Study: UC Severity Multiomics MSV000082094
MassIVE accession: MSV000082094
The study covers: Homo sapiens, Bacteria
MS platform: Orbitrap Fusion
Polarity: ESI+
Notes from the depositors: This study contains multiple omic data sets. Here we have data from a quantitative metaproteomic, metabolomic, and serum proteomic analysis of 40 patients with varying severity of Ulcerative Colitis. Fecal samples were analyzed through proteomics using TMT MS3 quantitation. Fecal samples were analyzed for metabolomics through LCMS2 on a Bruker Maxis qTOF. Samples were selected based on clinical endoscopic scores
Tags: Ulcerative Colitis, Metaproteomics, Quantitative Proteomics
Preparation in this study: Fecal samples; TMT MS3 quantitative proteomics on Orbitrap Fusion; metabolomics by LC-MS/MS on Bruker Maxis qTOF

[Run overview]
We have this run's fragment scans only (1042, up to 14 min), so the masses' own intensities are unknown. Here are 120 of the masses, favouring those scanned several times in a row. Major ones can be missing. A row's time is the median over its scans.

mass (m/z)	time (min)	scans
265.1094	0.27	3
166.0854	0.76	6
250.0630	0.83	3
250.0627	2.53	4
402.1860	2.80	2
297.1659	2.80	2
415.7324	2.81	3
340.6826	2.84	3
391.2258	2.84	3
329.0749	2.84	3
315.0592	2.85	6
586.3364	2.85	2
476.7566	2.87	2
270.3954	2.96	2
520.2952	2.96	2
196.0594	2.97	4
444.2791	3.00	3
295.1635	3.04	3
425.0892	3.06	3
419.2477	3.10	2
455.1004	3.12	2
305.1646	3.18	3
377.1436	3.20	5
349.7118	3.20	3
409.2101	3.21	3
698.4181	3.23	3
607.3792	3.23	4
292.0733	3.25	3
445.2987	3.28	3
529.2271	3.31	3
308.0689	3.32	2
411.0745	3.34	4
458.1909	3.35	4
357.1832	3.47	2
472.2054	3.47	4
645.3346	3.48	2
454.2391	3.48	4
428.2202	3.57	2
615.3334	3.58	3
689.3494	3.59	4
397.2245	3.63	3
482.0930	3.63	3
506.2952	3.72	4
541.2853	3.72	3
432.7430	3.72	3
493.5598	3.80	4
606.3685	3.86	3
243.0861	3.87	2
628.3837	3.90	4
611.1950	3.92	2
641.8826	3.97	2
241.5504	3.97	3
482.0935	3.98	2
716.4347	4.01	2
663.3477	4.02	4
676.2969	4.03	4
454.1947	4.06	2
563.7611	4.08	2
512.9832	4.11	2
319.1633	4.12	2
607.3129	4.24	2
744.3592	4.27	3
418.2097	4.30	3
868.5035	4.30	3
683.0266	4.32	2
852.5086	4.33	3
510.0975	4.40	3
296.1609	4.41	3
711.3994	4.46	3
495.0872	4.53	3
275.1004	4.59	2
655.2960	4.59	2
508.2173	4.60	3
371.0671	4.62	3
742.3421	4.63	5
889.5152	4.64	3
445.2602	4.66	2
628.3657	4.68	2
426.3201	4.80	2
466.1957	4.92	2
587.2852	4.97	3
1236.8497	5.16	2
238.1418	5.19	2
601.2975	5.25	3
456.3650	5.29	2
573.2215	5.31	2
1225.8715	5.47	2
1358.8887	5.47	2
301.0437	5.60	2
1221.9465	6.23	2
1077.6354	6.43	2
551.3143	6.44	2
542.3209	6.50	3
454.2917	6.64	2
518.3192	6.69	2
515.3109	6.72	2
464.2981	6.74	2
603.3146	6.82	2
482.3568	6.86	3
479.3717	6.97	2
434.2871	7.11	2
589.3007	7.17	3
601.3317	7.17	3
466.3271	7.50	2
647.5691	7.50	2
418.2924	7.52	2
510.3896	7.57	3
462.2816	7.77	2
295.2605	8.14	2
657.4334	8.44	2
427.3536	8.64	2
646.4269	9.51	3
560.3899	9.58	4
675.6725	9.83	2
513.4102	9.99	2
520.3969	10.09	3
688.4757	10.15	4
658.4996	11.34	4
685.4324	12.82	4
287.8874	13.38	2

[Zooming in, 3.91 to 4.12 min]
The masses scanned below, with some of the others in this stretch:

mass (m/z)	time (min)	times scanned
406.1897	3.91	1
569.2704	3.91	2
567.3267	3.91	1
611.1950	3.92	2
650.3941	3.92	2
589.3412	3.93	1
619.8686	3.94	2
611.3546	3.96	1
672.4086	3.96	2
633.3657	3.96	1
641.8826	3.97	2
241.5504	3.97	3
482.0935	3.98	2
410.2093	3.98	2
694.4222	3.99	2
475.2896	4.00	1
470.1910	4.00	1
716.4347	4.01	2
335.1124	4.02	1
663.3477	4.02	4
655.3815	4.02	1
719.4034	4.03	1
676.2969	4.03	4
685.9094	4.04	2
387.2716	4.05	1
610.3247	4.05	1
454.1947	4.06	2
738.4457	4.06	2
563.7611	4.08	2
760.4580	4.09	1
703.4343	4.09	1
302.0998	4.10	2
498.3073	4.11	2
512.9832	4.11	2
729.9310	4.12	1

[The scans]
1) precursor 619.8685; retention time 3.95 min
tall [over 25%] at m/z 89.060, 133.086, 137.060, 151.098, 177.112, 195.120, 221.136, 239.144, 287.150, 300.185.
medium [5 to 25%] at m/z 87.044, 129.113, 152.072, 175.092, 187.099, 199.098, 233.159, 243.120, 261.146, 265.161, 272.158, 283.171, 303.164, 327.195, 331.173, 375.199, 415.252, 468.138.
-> Low-mass fragments fit 89.060 C4H9O2+, 87.044 C4H7O2+.

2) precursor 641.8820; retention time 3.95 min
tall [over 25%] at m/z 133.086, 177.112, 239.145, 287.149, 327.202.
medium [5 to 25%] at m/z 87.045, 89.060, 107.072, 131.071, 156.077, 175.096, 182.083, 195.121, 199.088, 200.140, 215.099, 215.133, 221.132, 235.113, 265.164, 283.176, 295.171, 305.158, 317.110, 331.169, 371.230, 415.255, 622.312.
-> Low-mass fragments fit 89.060 C4H9O2+, 87.045 C4H7O2+.

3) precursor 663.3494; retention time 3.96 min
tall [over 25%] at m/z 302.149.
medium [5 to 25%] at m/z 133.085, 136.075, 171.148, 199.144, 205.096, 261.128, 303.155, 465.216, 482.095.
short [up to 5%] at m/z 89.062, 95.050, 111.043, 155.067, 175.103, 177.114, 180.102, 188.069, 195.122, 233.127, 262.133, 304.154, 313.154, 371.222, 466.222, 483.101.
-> Likely Tynorphin, CC(C)C(N)C(=O)NC(C(=O)NC(Cc1ccc(O)cc1)C(=O)N1CCCC1C(=O)NC(Cc1c[nH]c2ccccc12)C(=O)O)C(C)C or a close isomer (C35H46N6O7, [M+H]+). Class: Polypeptides.
Peaks: 136.075 = C8H10NO+; 171.148 = C9H19N2O+; 199.144 = C10H19N2O2+; 302.149 = C16H20N3O3+; 465.216 = C27H31NO6+•

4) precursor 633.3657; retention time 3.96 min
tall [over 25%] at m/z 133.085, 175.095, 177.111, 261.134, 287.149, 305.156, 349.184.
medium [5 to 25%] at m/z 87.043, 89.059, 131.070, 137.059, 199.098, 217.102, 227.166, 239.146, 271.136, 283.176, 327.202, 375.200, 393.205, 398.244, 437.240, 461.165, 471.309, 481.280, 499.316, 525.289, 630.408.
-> Best ion formula, uncertain: C28H57O15+.
Chance of each structure for C28H56O15 [M+H]+: COC(=O)CCOCCOCCOCCOCCOCCOCCOCCOCCOCCOCCOCCOCCO: 37%; not listed: 63%
Peaks: 87.043 = C4H7O2+; 89.059 = C4H9O2+; 131.070 = C6H11O3+; 133.085 = C6H13O3+; 137.059 = C8H9O2+; 175.095 = C8H15O4+; 177.111 = C8H17O4+; 199.098 = C10H15O4+; 261.134 = C12H21O6+; 271.136 = C10H23O8+; 283.176 = C12H27O7+; 287.149 = C14H23O6+; 327.202 = C14H31O8+

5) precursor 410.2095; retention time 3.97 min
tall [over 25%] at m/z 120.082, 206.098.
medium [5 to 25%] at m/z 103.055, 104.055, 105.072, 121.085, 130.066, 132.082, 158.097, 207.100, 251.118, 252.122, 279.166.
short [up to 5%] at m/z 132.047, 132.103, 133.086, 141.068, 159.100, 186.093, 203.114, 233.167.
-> Ion formula C20H32N3O4S+; adduct and structure open.

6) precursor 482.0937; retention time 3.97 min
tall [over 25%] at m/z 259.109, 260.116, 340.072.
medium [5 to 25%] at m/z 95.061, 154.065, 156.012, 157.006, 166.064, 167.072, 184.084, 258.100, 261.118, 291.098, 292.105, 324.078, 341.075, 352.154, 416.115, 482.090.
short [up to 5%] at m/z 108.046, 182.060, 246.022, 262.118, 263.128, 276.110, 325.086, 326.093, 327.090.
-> Likely formula C22H19N5O4S2 ([M+H]+, ion C22H20N5O4S2+).

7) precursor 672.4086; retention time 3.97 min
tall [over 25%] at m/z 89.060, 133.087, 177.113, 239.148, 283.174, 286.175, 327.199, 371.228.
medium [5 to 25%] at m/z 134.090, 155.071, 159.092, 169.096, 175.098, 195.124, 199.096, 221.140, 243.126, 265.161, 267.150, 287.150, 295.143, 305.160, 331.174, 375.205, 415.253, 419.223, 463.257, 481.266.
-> Low-mass fragments fit 89.060 C4H9O2+.

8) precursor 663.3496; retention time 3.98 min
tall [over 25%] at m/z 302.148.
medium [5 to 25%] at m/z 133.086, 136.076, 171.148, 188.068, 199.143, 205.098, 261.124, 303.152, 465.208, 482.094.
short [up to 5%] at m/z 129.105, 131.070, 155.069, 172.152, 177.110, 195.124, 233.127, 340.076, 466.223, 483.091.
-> Likely Tynorphin, CC(C)C(N)C(=O)NC(C(=O)NC(Cc1ccc(O)cc1)C(=O)N1CCCC1C(=O)NC(Cc1c[nH]c2ccccc12)C(=O)O)C(C)C or a close isomer (C35H46N6O7, [M+H]+). Class: Polypeptides.
Peaks: 136.076 = C8H10NO+; 171.148 = C9H19N2O+; 199.143 = C10H19N2O2+; 205.098 = C11H13N2O2+; 261.124 = C14H17N2O3+; 302.148 = C16H20N3O3+; 465.208 = C20H29N6O7+

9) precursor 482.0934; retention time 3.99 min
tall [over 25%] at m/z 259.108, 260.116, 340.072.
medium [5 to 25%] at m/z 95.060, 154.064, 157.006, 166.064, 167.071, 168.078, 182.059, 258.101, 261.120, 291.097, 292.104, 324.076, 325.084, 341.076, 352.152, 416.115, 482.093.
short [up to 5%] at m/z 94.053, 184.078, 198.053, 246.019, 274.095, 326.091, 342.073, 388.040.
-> Ion formula C22H20N5O4S2+; adduct and structure open. Class: Benzene and substituted derivatives.
Peaks: 95.060 = C5H7N2+; 157.006 = C5H5N2O2S+; 167.071 = C9H11O3+; 259.108 = C14H15N2O3+; 292.104 = C12H14N5O4+; 416.115 = C22H18N5O2S+ (H2O2S lost); 482.093 = C22H20N5O4S2+ (precursor)

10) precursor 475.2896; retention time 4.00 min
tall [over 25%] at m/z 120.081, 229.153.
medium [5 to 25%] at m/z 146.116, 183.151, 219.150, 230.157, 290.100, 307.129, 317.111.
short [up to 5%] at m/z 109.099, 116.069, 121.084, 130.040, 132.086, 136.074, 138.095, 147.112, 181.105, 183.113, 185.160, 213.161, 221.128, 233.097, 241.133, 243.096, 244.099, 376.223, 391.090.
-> Likely formula C25H38N4O5 ([M+H]+, ion C25H39N4O5+).
Chance of each structure for C25H38N4O5 [M+H]+: CCC(C)C(NC(=O)C1CCCN1C(=O)C(Cc1ccccc1)NC(=O)C(N)C(C)C)C(=O)O (in silico): 12%; CC(C)CC(NC(=O)C1CCCN1C(=O)C(Cc1ccccc1)NC(=O)C(N)C(C)C)C(=O)O (in silico): 5%; not listed: 83%
Peaks: 120.081 = C8H10N+; 146.116 = C7H16NO2+; 147.112 = C6H15N2O2+; 219.150 = C13H19N2O+; 229.153 = C11H21N2O3+; 307.129 = C15H19N2O5+; 317.111 = C16H17N2O5+; 376.223 = C20H30N3O4+ (C5H9NO lost)

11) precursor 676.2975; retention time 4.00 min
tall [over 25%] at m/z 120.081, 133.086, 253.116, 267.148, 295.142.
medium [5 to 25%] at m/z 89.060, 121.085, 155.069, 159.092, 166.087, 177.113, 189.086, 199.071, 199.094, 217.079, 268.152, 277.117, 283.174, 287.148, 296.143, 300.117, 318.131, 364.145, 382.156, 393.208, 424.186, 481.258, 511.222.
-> Likely formula C35H41N5O9 ([M+H]+, ion C35H42N5O9+). Class: Carboxylic acids and derivatives. A better scan would help confirm this.
Chance of each structure for C35H41N5O9 [M+H]+: NC(Cc1ccccc1)C(=O)NC(Cc1ccccc1)C(=O)NC(CCC(=O)O)C(=O)NC(CO)C(=O)NC(Cc1ccccc1)C(=O)O (in silico): 18%; not listed: 82%
Peaks: 120.081 = C8H10N+; 155.069 = C8H11O3+; 159.092 = C10H11N2+; 166.087 = C9H12NO2+; 189.086 = C7H13N2O4+; 199.071 = C8H11N2O4+; 217.079 = C6H11N5O4+•; 253.116 = C12H17N2O4+; 267.148 = C17H19N2O+; 277.117 = C14H17N2O4+; 511.222 = C31H31N2O5+

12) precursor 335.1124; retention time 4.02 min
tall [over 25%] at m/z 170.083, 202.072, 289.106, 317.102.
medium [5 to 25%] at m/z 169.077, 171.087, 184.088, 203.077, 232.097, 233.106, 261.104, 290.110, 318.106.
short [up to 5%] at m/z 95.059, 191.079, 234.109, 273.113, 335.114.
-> Likely formula C18H14N4O3 ([M+H]+, ion C18H15N4O3+).
Chance of each structure for C18H14N4O3 [M+H]+: N=c1ccccn1-c1ccc(N=Nc2ccc(O)c(C(=O)O)c2)cc1: 41%; not listed: 59%
Peaks: 169.077 = C11H9N2+; 170.083 = C11H10N2+•; 202.072 = C11H10N2O2+•; 233.106 = C16H13N2+; 289.106 = C17H13N4O+ (CH2O2 lost); 317.102 = C18H13N4O2+ (H2O lost); 335.114 = C18H15N4O3+ (precursor)

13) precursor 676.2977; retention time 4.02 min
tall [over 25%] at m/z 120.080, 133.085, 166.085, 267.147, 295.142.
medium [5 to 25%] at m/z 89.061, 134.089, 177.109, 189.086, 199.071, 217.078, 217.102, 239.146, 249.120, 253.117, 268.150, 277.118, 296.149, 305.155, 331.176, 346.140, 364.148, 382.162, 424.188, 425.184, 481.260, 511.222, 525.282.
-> Likely formula C35H41N5O9 ([M+H]+, ion C35H42N5O9+). Class: Carboxylic acids and derivatives.
Chance of each structure for C35H41N5O9 [M+H]+: NC(Cc1ccccc1)C(=O)NC(Cc1ccccc1)C(=O)NC(CCC(=O)O)C(=O)NC(CO)C(=O)NC(Cc1ccccc1)C(=O)O (in silico): 20%; not listed: 80%
Peaks: 120.080 = C8H10N+; 166.085 = C9H12NO2+; 189.086 = C7H13N2O4+; 199.071 = C8H11N2O4+; 217.102 = C17H13+; 253.117 = C12H17N2O4+; 277.118 = C14H17N2O4+; 295.142 = C18H19N2O2+; 346.140 = C17H20N3O5+; 425.184 = C27H25N2O3+; 511.222 = C31H31N2O5+

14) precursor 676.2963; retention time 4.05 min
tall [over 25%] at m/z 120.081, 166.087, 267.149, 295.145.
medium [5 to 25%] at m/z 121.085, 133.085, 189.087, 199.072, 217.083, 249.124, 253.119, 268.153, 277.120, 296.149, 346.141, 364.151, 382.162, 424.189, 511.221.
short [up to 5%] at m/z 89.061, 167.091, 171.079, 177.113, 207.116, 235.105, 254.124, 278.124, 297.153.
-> Likely formula C35H41N5O9 ([M+H]+, ion C35H42N5O9+). Class: Carboxylic acids and derivatives.
Chance of each structure for C35H41N5O9 [M+H]+: NC(Cc1ccccc1)C(=O)NC(Cc1ccccc1)C(=O)NC(CCC(=O)O)C(=O)NC(CO)C(=O)NC(Cc1ccccc1)C(=O)O (in silico): 20%; not listed: 80%
Peaks: 120.081 = C8H10N+; 189.087 = C7H13N2O4+; 199.072 = C11H9N3O+•; 217.083 = C11H11N3O2+•; 249.124 = C13H17N2O3+; 253.119 = C12H17N2O4+; 267.149 = C17H19N2O+; 295.145 = C18H19N2O2+

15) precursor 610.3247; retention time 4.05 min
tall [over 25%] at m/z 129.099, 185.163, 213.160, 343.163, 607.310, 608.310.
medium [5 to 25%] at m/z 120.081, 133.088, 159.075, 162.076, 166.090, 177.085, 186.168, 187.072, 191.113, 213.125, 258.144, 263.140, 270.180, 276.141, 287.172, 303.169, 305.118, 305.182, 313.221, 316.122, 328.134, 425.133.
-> Low-mass fragments fit 120.081 C8H10N+.

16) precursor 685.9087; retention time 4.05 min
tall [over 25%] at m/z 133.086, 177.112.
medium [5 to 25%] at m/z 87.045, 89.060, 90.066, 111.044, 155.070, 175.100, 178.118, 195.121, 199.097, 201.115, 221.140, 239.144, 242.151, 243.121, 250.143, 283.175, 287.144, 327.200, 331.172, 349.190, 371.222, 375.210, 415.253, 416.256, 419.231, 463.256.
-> Low-mass fragments fit 133.086 C6H13O3+, 89.060 C4H9O2+.

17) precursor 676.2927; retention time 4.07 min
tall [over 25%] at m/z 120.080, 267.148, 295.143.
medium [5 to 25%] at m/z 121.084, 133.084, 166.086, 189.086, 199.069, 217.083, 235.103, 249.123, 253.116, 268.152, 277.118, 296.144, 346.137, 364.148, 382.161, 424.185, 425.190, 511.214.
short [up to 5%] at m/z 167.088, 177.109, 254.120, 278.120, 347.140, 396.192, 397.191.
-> Likely formula C35H41N5O9 ([M+H]+, ion C35H42N5O9+). Class: Carboxylic acids and derivatives.
Chance of each structure for C35H41N5O9 [M+H]+: NC(Cc1ccccc1)C(=O)NC(Cc1ccccc1)C(=O)NC(CCC(=O)O)C(=O)NC(CO)C(=O)NC(Cc1ccccc1)C(=O)O (in silico): 20%; not listed: 80%
Peaks: 120.080 = C8H10N+; 166.086 = C9H12NO2+; 189.086 = C7H13N2O4+; 217.083 = C11H11N3O2+•; 235.103 = C7H15N4O5+; 249.123 = C13H17N2O3+; 267.148 = C17H19N2O+; 277.118 = C14H17N2O4+; 295.143 = C18H19N2O2+; 382.161 = C17H24N3O7+

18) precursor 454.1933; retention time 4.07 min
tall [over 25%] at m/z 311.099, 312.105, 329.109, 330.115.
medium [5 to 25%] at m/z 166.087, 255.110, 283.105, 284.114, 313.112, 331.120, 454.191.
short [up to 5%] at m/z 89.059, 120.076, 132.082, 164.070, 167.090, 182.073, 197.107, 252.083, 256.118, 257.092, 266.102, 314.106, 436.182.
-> Unknown.

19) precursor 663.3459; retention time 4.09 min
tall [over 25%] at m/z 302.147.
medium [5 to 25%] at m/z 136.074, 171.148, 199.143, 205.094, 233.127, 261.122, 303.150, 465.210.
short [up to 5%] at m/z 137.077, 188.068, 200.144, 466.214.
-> Likely Tynorphin, CC(C)C(N)C(=O)NC(C(=O)NC(Cc1ccc(O)cc1)C(=O)N1CCCC1C(=O)NC(Cc1c[nH]c2ccccc12)C(=O)O)C(C)C or a close isomer (C35H46N6O7, [M+H]+). Class: Polypeptides.
Peaks: 199.143 = C10H19N2O2+; 261.122 = C14H17N2O3+

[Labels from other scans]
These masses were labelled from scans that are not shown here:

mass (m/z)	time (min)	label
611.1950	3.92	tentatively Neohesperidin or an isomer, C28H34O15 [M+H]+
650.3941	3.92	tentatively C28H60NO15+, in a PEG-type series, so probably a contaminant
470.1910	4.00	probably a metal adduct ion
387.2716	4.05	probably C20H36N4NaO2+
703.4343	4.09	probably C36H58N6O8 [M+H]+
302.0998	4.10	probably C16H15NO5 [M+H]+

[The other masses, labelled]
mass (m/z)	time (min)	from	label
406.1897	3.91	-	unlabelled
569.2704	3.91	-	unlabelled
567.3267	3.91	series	probably an ethoxylated polymer, one of a series 44.026 Da apart in neutral mass
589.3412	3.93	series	probably an ethoxylated polymer, one of a series 44.026 Da apart in neutral mass
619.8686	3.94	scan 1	unlabelled
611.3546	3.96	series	probably an ethoxylated polymer, one of a series 44.026 Da apart in neutral mass
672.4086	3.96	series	probably an ethoxylated polymer, one of a series 44.026 Da apart in neutral mass
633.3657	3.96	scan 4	tentatively C28H57O15+, in a PEG-type series, so probably a contaminant
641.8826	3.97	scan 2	unlabelled
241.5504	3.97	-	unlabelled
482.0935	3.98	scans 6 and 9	probably C22H19N5O4S2 [M+H]+
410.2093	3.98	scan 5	probably C20H32N3O4S+
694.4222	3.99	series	probably an ethoxylated polymer, one of a series 44.026 Da apart in neutral mass
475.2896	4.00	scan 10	probably C25H38N4O5 [M+H]+
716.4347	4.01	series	probably an ethoxylated polymer, one of a series 44.026 Da apart in neutral mass
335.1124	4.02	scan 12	probably C18H14N4O3 [M+H]+
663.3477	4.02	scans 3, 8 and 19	likely Tynorphin or an isomer, C35H46N6O7 [M+H]+
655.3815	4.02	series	probably an ethoxylated polymer, one of a series 44.026 Da apart in neutral mass
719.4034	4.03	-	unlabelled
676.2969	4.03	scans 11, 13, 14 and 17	probably C35H41N5O9 [M+H]+
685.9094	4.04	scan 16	unlabelled
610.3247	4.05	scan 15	unlabelled
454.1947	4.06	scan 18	unlabelled
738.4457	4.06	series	probably an ethoxylated polymer, one of a series 44.026 Da apart in neutral mass
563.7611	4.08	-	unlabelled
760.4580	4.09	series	probably an ethoxylated polymer, one of a series 44.026 Da apart in neutral mass
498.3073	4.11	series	probably an ethoxylated polymer, one of a series 44.026 Da apart in neutral mass
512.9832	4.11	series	probably an ethoxylated polymer, one of a series 44.026 Da apart in neutral mass
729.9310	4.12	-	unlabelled